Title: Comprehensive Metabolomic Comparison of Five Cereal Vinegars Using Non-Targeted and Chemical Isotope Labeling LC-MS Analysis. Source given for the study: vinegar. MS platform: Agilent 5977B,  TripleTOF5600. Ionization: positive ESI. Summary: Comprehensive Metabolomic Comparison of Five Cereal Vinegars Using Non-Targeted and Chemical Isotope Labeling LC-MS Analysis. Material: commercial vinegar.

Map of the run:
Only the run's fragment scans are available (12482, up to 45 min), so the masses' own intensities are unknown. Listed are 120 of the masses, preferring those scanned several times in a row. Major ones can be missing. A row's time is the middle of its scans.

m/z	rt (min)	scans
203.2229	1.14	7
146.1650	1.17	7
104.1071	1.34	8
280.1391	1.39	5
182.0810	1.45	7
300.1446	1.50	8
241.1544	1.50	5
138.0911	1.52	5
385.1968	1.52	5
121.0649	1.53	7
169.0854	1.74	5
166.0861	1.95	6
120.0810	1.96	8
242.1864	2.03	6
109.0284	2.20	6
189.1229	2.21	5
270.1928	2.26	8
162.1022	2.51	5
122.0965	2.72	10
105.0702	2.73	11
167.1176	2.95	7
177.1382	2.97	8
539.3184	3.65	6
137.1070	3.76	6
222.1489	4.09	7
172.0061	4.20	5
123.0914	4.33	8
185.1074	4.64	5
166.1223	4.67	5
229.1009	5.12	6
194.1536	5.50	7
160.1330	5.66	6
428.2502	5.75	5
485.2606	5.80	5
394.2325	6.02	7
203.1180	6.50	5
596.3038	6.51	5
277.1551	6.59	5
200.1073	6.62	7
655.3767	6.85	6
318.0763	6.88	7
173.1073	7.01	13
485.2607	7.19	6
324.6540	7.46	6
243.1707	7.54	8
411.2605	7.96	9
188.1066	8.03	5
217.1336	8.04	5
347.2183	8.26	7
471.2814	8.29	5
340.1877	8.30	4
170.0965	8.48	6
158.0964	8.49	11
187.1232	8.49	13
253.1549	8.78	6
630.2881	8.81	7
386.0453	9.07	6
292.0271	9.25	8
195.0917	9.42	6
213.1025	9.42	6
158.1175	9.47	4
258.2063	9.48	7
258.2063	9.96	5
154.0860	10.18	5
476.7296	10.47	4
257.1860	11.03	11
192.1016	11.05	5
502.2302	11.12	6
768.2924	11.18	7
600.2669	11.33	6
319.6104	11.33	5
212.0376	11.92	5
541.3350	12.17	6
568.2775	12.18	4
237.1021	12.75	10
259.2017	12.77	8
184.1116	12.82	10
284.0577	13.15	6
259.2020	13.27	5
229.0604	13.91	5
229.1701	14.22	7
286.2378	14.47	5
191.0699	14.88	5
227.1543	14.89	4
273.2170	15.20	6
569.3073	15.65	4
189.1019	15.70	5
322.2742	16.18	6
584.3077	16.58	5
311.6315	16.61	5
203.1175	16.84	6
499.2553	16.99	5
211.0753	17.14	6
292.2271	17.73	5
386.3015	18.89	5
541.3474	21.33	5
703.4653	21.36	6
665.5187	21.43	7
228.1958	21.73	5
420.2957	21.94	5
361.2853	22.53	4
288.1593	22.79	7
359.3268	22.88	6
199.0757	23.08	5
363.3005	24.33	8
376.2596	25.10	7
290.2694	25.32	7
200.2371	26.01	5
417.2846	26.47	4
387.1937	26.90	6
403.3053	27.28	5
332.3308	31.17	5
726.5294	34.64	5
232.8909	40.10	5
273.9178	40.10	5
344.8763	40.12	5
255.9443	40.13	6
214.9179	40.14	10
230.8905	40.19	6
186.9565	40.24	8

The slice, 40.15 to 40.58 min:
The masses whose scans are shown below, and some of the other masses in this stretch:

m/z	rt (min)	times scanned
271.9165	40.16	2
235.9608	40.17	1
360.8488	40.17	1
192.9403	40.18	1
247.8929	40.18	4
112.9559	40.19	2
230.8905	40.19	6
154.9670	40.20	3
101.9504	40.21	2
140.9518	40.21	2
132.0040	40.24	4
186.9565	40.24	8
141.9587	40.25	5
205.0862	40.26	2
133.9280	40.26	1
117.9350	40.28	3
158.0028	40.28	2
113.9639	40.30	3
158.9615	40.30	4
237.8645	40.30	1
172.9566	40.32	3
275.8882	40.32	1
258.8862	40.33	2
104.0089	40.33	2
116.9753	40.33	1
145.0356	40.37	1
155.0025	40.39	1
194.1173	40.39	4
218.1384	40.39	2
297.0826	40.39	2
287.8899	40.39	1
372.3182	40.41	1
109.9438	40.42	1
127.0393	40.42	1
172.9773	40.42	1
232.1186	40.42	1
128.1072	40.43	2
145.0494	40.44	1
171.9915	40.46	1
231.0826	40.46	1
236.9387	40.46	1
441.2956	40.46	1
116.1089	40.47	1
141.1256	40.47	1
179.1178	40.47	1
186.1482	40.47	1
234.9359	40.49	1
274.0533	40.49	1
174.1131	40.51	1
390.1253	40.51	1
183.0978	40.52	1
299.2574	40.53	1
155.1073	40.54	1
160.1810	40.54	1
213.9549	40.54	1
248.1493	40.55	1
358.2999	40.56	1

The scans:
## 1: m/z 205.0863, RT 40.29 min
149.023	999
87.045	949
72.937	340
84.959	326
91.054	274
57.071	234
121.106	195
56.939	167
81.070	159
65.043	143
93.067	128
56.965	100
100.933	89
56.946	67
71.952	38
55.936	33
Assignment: The ion is C12H13O3+.
Ranked candidates for C12H14O4 [M+H-H2O]+: 0.17 Diethyl phthalate, CCOC(=O)c1ccccc1C(=O)OCC | 0.07 Monobutyl phthalate, CCCCOC(=O)c1ccccc1C(=O)O | 0.76 not listed
Assigned peaks: m/z 57.071 C4H9+ | m/z 81.070 C6H9+ | m/z 87.045 C4H7O2+ | m/z 91.054 C7H7+ | m/z 149.023 C8H5O3+

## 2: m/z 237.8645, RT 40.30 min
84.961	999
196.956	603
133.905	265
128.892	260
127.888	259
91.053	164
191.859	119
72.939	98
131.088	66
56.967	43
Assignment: Reads as inorganic or metal-containing ion. A better scan would help confirm this.

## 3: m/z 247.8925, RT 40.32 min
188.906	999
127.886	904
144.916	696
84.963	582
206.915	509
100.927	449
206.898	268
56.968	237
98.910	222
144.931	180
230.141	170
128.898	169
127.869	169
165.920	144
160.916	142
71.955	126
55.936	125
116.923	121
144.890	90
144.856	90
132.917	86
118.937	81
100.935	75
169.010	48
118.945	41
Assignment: Reads as inorganic or metal-containing ion. A better scan would help confirm this.

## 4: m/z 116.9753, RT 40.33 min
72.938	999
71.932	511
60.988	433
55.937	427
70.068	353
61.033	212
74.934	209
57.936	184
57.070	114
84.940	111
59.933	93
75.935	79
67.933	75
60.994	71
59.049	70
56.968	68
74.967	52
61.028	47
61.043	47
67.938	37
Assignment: Formula: undetermined. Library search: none.

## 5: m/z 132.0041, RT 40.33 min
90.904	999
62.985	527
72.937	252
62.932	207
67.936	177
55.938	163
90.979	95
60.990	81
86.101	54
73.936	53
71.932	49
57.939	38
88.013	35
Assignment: Reads as inorganic or metal-containing ion.

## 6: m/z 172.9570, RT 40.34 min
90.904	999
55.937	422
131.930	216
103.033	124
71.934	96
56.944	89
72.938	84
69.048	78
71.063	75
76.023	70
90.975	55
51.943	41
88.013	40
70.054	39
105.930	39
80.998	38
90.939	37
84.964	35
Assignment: Reads as inorganic or metal-containing ion.

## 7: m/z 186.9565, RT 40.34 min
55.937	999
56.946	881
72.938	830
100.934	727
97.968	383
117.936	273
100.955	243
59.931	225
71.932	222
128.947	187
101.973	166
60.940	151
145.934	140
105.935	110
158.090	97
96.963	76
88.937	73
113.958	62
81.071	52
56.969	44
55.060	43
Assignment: Reads as inorganic or metal-containing ion.

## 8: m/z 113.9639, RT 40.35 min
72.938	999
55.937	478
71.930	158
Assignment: Reads as inorganic or metal-containing ion.

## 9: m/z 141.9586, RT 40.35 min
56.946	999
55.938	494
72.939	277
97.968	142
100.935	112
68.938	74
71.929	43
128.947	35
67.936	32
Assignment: Reads as inorganic or metal-containing ion.

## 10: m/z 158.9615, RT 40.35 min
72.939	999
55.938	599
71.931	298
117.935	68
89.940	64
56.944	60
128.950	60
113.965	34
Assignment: Reads as salt cluster ion.

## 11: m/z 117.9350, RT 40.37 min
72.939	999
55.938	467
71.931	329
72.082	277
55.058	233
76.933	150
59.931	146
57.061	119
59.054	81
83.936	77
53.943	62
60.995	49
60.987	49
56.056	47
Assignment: Reads as inorganic or metal-containing ion.

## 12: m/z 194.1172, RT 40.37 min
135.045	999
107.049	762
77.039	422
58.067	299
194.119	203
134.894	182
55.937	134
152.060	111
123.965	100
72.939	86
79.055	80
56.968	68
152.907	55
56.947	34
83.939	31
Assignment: The ion is C11H16NO2+.
Assigned peaks: m/z 77.039 C6H5+ | m/z 79.055 C6H7+ | m/z 107.049 C7H7O+ | m/z 135.045 C8H7O2+ | m/z 194.119 precursor

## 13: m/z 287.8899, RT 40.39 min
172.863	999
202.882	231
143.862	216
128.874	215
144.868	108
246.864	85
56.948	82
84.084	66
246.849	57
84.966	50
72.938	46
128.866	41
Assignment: Reads as inorganic or metal-containing ion.

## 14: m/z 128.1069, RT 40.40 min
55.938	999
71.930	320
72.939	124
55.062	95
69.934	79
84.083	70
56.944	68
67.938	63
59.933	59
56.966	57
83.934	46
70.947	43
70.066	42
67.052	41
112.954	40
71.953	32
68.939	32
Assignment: The ion is C7H14NO+. Much of the strong signal is not assigned to this ion.

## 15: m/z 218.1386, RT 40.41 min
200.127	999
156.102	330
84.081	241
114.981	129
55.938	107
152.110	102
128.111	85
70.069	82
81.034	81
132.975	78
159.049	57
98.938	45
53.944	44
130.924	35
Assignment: Ion formula probably C10H20NO4+. A better scan would help confirm this.

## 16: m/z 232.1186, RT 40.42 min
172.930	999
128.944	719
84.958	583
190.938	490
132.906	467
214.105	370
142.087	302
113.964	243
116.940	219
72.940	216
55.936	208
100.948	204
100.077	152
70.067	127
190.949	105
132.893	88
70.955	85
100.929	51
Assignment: Ion formula probably C10H18NO5+. The call may need more than this one scan. Much of the strong signal is not assigned to this ion.

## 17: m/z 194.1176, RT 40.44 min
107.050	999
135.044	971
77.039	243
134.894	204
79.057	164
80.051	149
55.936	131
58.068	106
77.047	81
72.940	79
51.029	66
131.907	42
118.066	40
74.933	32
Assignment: The ion is C11H16NO2+.
Assigned peaks: m/z 77.039 C6H5+ | m/z 107.050 C7H7O+ | m/z 118.066 C8H8N+ | m/z 135.044 C8H7O2+

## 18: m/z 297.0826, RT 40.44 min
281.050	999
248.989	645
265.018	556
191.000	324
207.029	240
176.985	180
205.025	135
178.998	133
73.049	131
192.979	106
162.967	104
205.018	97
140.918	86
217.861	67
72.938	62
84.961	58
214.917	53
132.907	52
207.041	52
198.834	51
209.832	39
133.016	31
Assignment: Reads as siloxane background ion.

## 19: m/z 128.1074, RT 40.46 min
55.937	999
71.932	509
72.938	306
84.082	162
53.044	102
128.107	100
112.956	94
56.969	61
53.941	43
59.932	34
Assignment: The ion is C7H14NO+. Much of the strong signal is not assigned to this ion.

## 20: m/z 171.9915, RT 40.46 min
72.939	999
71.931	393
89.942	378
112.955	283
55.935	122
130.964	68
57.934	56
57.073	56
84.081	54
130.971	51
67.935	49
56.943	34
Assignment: Reads as inorganic or metal-containing ion.

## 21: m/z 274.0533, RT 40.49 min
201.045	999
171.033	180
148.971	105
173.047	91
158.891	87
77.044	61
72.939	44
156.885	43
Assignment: Candidate ion formulas, none certain: C14H12NO3S+, score 0.55. The first would be C14H11NO3S as [M+H]+. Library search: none.

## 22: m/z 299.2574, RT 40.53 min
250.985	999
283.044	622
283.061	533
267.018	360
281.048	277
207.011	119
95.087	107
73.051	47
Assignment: Ion formula probably C18H35O3+. Much of the strong signal is not assigned to this ion.

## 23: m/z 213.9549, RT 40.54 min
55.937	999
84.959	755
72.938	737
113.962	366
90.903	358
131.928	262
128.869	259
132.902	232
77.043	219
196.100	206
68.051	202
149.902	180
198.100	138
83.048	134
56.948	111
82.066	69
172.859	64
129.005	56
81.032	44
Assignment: Formula: undetermined. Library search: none.

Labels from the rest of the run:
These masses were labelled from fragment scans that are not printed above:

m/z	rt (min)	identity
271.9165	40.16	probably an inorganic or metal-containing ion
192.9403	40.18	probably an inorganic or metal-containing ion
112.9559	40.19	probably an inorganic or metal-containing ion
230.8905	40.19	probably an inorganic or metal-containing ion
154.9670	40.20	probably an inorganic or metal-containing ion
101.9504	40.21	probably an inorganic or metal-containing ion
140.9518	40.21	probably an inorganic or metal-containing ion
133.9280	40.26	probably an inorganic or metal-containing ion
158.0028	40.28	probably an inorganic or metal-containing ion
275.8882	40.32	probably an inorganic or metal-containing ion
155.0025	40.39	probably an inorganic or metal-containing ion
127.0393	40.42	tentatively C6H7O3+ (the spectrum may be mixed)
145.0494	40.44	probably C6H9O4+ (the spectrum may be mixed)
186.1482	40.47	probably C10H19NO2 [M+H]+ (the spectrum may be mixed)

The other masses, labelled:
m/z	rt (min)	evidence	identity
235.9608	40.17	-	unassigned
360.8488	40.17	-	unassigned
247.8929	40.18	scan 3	probably an inorganic or metal-containing ion
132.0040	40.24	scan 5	probably an inorganic or metal-containing ion
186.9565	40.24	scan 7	probably an inorganic or metal-containing ion
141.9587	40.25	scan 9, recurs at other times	probably an inorganic or metal-containing ion (perhaps background, or a peak's tail)
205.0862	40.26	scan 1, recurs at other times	C12H13O3+ (perhaps background, or a peak's tail)
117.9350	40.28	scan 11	probably an inorganic or metal-containing ion
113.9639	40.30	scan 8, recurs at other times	probably an inorganic or metal-containing ion (perhaps background, or a peak's tail)
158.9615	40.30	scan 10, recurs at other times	probably a salt cluster ion (perhaps background, or a peak's tail)
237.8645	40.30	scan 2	probably an inorganic or metal-containing ion
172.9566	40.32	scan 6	probably an inorganic or metal-containing ion
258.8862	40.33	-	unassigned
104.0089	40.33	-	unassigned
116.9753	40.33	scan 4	unassigned
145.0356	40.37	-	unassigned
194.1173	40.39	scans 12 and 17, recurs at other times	C11H16NO2+ (perhaps background, or a peak's tail)
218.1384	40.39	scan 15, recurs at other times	tentatively C10H20NO4+ (perhaps background, or a peak's tail)
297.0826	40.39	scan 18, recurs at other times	probably a siloxane background ion (perhaps background, or a peak's tail)
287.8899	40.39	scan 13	probably an inorganic or metal-containing ion
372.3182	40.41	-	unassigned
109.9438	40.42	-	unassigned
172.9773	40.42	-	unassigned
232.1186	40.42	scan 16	tentatively C10H18NO5+ (the spectrum may be mixed)
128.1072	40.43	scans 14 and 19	probably C7H14NO+ (the spectrum may be mixed)
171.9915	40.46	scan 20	probably an inorganic or metal-containing ion
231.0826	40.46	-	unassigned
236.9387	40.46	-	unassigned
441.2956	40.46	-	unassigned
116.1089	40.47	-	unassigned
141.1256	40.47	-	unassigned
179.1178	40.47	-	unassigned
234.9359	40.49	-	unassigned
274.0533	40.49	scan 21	unassigned
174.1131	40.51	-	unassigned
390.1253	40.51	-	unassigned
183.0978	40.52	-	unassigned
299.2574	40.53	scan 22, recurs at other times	tentatively C18H35O3+ (the spectrum may be mixed) (perhaps background, or a peak's tail)
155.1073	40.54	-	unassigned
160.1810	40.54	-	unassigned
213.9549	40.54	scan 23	unassigned
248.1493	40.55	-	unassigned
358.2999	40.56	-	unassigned